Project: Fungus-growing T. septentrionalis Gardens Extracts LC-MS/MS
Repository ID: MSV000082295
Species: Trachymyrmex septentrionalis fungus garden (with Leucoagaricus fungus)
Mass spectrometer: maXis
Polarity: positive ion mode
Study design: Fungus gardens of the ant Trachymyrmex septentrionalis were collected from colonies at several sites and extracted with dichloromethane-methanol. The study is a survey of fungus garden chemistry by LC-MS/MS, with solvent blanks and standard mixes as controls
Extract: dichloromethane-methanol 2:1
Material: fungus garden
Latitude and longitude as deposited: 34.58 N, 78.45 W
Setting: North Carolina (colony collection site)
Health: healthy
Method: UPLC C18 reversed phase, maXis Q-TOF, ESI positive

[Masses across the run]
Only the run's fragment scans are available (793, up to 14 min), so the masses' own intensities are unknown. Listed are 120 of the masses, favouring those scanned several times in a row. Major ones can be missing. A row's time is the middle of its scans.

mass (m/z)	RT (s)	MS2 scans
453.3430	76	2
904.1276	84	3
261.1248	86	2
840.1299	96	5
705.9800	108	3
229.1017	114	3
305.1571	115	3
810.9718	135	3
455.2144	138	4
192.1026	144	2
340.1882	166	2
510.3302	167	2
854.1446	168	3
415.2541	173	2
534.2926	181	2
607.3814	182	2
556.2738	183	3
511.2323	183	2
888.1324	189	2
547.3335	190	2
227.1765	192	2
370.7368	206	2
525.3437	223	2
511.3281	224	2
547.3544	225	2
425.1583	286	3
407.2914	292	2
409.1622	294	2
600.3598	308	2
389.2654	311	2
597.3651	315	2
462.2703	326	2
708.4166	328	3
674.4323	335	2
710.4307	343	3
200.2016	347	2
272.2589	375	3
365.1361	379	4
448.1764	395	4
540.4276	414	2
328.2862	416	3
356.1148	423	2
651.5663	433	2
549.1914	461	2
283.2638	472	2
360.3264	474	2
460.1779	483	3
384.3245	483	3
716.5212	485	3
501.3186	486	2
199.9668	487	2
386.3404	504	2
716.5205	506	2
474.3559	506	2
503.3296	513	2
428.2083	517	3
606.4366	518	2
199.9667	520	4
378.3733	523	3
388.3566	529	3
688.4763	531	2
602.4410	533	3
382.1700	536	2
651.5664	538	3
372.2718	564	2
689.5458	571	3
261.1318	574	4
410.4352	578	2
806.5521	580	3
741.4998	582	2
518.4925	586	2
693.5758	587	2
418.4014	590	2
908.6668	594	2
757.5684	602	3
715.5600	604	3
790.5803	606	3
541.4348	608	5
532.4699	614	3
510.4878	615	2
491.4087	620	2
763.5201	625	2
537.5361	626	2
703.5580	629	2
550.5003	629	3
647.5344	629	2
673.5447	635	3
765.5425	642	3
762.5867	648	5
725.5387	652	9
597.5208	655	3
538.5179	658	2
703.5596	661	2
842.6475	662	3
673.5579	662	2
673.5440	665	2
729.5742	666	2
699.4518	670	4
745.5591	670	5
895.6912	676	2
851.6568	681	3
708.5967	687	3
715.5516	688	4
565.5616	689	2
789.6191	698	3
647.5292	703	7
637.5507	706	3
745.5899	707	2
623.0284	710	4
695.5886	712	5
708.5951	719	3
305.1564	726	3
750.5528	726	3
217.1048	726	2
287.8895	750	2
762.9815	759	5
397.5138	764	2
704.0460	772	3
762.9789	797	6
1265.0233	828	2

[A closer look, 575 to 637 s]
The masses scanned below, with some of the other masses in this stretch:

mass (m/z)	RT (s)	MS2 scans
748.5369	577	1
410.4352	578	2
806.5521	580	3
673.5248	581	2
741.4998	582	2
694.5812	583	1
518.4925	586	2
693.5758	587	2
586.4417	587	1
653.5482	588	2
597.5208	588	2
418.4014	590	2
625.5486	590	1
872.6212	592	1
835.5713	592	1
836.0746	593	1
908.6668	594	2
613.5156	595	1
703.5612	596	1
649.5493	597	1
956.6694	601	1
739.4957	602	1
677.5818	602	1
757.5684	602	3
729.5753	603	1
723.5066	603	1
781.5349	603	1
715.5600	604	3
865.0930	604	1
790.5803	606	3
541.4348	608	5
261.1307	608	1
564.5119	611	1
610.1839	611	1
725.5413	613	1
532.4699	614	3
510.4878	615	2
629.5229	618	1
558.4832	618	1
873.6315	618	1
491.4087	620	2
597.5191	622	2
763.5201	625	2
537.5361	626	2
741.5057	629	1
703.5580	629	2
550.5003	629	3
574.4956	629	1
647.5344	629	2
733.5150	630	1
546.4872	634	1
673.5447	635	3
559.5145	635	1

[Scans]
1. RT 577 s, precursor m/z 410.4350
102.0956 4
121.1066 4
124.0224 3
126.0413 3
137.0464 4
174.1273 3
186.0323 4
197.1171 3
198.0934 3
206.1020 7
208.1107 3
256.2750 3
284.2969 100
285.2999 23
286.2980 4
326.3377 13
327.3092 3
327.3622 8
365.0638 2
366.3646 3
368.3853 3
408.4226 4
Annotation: C27H56NO+; most likely C27H55NO as [M+H]+. No structure assigned. Class: Fatty Acyls.
Assigned peaks: 327.3622: C22H47O+ | 284.2969: C18H38NO+
Structure candidates for C27H55NO [M+H]+, most likely first: 0.13 N-nonyloctadecanamide, CCCCCCCCCCCCCCCCCC(=O)NCCCCCCCCC | 0.04 N-(7-methyloctyl)octadecanamide, CCCCCCCCCCCCCCCCCC(=O)NCCCCCCC(C)C | 0.83 not listed

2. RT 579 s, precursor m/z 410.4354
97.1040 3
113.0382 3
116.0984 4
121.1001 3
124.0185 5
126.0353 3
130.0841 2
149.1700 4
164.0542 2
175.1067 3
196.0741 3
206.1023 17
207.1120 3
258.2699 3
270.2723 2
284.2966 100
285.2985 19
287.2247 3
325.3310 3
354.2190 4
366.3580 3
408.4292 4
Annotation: C27H56NO+; most likely C27H55NO as [M+H]+. No structure assigned. A better scan would help confirm this.
Assigned peaks: 284.2966: C18H38NO+
Structure candidates for C27H55NO [M+H]+, most likely first: 0.31 N-nonyloctadecanamide, CCCCCCCCCCCCCCCCCC(=O)NCCCCCCCCC | 0.14 N-(7-methyloctyl)octadecanamide, CCCCCCCCCCCCCCCCCC(=O)NCCCCCCC(C)C | 0.55 not listed

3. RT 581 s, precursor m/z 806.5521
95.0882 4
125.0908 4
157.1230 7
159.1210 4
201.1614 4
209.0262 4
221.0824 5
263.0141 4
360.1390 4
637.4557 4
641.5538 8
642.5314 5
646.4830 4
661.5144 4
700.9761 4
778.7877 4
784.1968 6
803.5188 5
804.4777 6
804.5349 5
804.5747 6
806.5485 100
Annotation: Ion formula probably C42H81NO11P+.

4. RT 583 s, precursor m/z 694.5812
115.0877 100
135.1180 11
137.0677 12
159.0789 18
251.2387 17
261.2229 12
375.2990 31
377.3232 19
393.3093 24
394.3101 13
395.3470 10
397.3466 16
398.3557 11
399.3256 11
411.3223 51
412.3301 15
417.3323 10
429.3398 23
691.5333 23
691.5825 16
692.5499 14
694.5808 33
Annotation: Fragments with one fitting formula: 135.1180 C10H15+, 115.0877 C5H11N2O+.

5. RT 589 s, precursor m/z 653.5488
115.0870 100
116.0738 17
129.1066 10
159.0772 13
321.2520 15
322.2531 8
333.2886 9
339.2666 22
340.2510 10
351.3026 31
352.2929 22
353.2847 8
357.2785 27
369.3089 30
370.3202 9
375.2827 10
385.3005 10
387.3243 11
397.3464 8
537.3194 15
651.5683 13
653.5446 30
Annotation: Fragments with one fitting formula: 115.0870 C5H11N2O+.

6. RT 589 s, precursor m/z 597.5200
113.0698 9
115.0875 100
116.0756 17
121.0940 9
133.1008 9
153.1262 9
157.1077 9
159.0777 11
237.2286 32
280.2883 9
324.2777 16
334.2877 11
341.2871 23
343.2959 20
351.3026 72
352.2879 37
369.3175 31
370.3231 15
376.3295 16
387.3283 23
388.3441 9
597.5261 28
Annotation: Ion formula probably C35H69N2O5+. Class: Carboxylic acids and derivatives.
Assigned peaks: 597.5261: C35H69N2O5+ (precursor) | 388.3441: C22H46NO4+ | 351.3026: C21H39N2O2+ | 343.2959: C19H39N2O3+ | 334.2877: C22H38O2+• | 159.0777: C6H11N2O3+ | 133.1008: C10H13+ | 115.0875: C5H11N2O+ | 113.0698: C5H9N2O+
Structure candidates for C35H68N2O5 [M+H]+, most likely first: 0.18 CCCCCCCCCCCCCCCC(=O)OC(CCCCCC)CCCCCCC(=O)NC(CCCN)C(=O)O | 0.04 NAOrn 14:0/16:0, CCCCCCCCCCCCCC(=O)OC(CCCCCCCC)CCCCCCC(=O)NC(CCCN)C(=O)O | 0.78 not listed

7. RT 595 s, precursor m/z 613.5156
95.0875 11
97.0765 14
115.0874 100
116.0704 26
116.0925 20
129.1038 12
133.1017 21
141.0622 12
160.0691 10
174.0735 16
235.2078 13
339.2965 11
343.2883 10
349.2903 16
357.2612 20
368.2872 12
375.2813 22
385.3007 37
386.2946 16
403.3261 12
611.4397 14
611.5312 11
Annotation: Fragments with one fitting formula: 133.1017 C10H13+, 116.0704 C5H10NO2+, 115.0874 C5H11N2O+, 97.0765 C5H9N2+.

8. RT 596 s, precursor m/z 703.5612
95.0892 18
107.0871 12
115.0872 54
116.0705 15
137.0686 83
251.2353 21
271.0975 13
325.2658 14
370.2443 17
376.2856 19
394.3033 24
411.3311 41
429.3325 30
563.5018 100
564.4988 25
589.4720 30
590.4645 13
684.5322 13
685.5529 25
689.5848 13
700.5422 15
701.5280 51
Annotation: Tentative formulas, best first: C42H75N2O6+, score 0.16. Neutral losses: H2O to 685.5529. Fragments with one fitting formula: 116.0705 C5H10NO2+, 115.0872 C5H11N2O+.

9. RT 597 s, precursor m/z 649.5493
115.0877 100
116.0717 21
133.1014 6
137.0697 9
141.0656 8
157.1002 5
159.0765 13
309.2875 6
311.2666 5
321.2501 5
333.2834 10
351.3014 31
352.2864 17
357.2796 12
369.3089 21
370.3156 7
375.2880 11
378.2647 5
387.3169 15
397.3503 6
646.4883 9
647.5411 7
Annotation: Ion formula probably C39H73N2O5+.
Assigned peaks: 378.2647: C22H36NO4+ | 369.3089: C21H41N2O3+ | 352.2864: C21H38NO3+ | 351.3014: C21H39N2O2+ | 159.0765: C6H11N2O3+ | 157.1002: C12H13+ | 141.0656: C6H9N2O2+ | 133.1014: C10H13+ | 116.0717: C5H10NO2+ | 115.0877: C5H11N2O+
Structure candidates for C39H72N2O5 [M+H]+, most likely first: 0.18 CCCCCC=CCC=CCCCCCCCC(=O)OC(CCCCCCCC)CCCCCCC(=O)NC(CCCN)C(=O)O | 0.03 CCCCCCC=CCCCCCCCCC(O)C(=O)OC(CCCCCCCCCCCCC)CC(=O)NC1CCCNC1=O | 0.79 not listed

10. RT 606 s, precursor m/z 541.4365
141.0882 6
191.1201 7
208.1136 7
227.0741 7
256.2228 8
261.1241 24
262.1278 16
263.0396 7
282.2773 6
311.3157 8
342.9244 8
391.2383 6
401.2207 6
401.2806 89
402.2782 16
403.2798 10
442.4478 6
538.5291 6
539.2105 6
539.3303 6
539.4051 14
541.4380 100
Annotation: Ion formula probably C30H63NaO4P+. This ion alone may not settle the call.
Assigned peaks: 541.4380: C30H63NaO4P+ (precursor) | 401.2806: C20H43NaO4P+

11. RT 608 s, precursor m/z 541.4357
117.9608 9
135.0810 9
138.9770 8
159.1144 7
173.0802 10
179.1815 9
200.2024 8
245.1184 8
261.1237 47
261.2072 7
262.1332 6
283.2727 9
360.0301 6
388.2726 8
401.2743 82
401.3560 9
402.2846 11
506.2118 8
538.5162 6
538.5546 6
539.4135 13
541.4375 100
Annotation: Ion formula probably C30H63NaO4P+. This ion alone may not settle the call.

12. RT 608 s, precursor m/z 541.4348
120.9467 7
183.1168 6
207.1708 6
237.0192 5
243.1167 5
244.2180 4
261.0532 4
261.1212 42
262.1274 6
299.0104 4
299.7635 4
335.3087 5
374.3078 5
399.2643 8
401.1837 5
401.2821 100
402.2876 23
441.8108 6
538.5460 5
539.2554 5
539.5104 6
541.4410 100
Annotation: Ion formula probably C30H63NaO4P+. This ion alone may not settle the call.
Assigned peaks: 541.4410: C30H63NaO4P+ (precursor) | 401.2821: C20H43NaO4P+ | 399.2643: C20H41NaO4P+ | 261.1212: C10H23NaO4P+ | 207.1708: C12H24NaO+

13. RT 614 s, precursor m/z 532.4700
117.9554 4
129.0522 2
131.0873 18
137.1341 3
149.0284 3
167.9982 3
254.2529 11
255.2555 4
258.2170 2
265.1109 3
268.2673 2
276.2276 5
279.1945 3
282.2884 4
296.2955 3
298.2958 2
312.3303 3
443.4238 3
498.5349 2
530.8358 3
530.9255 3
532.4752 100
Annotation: The ion is C32H63NNaO3+. This ion alone may not settle the call.

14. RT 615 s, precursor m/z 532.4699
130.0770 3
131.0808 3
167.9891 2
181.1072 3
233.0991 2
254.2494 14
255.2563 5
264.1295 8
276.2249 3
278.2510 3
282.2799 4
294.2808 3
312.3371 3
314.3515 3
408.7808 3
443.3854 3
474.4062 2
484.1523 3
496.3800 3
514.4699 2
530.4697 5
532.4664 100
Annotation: The ion is C32H63NNaO3+. This ion alone may not settle the call.

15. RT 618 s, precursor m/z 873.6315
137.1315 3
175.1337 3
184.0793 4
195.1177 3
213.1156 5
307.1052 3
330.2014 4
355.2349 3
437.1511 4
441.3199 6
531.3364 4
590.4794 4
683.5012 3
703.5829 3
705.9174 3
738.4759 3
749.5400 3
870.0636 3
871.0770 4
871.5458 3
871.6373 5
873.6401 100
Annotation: A weak lead: PS 41:3, C47H86NO10P, [M+NH4]+.
Assigned peaks: 873.6401: C47H90N2O10P+ (precursor) | 749.5400: C39H78N2O9P+ | 590.4794: C36H64NO5+ | 307.1052: C11H20N2O6P+ | 195.1177: C15H15+ | 175.1337: C9H19O3+ | 137.1315: C10H17+

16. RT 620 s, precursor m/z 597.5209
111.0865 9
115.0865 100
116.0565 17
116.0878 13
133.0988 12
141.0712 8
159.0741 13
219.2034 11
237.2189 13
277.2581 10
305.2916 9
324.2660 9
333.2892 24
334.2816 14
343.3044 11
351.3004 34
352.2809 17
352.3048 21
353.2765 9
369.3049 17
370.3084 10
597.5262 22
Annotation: Tentatively NAOrn 14:0/16:0, CCCCCCCCCCCCCC(=O)OC(CCCCCCCC)CCCCCCC(=O)NC(CCCN)C(=O)O or a related isomer (C35H68N2O5, [M+H]+). Class: Carboxylic acids and derivatives.
Assigned peaks: 597.5262: C35H69N2O5+ (precursor) | 351.3004: C21H39N2O2+ | 141.0712: C11H9+ | 115.0865: C5H11N2O+

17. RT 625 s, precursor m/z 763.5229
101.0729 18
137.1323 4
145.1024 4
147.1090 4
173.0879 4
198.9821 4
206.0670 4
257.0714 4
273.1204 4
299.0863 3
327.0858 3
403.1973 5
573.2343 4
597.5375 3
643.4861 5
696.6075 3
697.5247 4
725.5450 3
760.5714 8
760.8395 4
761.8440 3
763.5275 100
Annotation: Fragments with one fitting formula: 145.1024 C11H13+, 137.1323 C10H17+.

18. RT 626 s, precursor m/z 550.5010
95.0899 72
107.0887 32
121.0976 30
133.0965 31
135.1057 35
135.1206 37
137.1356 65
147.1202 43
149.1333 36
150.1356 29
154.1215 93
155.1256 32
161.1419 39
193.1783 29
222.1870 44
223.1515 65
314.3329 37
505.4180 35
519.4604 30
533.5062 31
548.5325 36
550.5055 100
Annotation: Neutral losses: CH5N to 519.4604. Fragments with one fitting formula: 149.1333 C11H17+, 133.0965 C5H13N2O2+.

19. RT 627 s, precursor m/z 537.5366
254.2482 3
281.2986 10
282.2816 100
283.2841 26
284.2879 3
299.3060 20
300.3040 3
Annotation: C34H69N2O2+; most likely C34H68N2O2 as [M+H]+. No structure assigned. A better scan would help confirm this.
Assigned peaks: 299.3060: C18H39N2O+ | 282.2816: C18H36NO+
Structure candidates for C34H68N2O2 [M+H]+, most likely first: 0.45 N-[2-(hexadecanoylamino)ethyl]hexadecanamide, CCCCCCCCCCCCCCCC(=O)NCCNC(=O)CCCCCCCCCCCCCCC | 0.55 not listed

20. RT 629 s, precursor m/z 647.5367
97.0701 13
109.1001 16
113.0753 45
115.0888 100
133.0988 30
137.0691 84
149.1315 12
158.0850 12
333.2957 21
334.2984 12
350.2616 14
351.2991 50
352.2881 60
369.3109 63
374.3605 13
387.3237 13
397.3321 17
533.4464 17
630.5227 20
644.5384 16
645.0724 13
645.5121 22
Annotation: Ion formula probably C39H71N2O5+.
Assigned peaks: 533.4464: C36H57N2O+ | 397.3321: C24H45O4+ | 374.3605: C22H48NO3+ | 369.3109: C21H41N2O3+ | 352.2881: C24H36N2+• | 351.2991: C21H39N2O2+ | 350.2616: C25H34O+• | 334.2984: C21H38N2O+• | 158.0850: C10H10N2+• | 149.1315: C11H17+ | 109.1001: C8H13+
Structure candidates for C39H70N2O5 [M+H]+, most likely first: 0.37 CCC=CCC=CCC=CCCCCCCCC(=O)OC(CCCCCCCC)CCCCCCC(=O)NC(CCCN)C(=O)O | 0.63 not listed

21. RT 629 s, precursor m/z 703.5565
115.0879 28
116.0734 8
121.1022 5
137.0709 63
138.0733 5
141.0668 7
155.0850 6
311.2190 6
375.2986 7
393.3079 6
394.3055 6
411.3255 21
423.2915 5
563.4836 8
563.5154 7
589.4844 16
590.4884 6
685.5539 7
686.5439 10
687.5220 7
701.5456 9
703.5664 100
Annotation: Fragments with one fitting formula: 121.1022 C9H13+, 115.0879 C5H11N2O+.

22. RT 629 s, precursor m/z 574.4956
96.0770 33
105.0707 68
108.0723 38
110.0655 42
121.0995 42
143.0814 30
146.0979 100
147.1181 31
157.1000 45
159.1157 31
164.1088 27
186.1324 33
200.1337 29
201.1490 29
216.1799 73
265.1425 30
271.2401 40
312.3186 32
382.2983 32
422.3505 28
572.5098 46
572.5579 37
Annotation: Fragments with one fitting formula: 147.1181 C11H15+, 105.0707 C8H9+.

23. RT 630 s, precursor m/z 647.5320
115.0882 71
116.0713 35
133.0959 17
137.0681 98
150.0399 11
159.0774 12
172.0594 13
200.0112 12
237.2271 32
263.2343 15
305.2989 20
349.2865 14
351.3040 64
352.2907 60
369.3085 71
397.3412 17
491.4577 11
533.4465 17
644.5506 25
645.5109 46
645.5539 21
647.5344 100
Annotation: Fragments with one fitting formula: 116.0713 C5H10NO2+.

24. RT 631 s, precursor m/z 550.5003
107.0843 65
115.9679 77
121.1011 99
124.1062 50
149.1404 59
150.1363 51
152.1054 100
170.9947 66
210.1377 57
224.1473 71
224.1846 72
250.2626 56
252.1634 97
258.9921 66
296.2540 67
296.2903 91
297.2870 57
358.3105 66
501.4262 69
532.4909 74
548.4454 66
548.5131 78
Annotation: Neutral losses: H2O to 532.4909. Fragments with one fitting formula: 149.1404 C5H17N4O+, 121.1011 C9H13+.

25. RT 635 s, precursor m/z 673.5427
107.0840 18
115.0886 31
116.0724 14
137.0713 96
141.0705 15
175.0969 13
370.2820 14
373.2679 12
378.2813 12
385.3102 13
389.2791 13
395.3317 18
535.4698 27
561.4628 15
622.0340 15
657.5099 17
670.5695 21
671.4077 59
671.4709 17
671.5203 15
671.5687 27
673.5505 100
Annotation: Fragments with one fitting formula: 141.0705 C11H9+.

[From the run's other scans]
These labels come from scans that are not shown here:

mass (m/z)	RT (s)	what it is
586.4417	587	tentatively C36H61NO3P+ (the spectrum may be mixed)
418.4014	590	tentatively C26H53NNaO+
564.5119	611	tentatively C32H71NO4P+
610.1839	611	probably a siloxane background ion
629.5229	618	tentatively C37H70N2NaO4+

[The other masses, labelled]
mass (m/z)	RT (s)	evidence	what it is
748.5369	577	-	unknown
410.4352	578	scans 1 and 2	probably C27H55NO [M+H]+
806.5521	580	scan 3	tentatively C42H81NO11P+
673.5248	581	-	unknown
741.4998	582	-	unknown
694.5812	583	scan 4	unknown
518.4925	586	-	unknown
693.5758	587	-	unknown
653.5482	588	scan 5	unknown
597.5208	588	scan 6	tentatively C35H69N2O5+
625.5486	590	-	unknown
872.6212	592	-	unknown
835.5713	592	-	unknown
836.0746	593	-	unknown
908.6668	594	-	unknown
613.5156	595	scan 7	unknown
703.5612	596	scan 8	unknown
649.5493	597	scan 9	tentatively C39H73N2O5+
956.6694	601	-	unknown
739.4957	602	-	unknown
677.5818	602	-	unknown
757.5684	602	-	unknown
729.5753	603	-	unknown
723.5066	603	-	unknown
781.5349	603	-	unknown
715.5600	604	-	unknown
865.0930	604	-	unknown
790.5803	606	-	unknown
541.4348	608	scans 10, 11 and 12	tentatively C30H63NaO4P+
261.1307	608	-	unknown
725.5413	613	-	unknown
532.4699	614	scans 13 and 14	probably C32H63NNaO3+
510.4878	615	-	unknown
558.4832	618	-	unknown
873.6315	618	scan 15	tentatively PS 41:3, C47H86NO10P [M+NH4]+
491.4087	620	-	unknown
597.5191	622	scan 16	tentatively NAOrn 14:0/16:0 or an isomer, C35H68N2O5 [M+H]+
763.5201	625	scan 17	unknown
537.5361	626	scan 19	probably C34H68N2O2 [M+H]+
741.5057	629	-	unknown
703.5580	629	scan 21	unknown
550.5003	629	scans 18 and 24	unknown
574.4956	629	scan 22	unknown
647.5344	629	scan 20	tentatively C39H71N2O5+
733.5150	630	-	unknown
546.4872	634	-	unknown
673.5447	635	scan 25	unknown
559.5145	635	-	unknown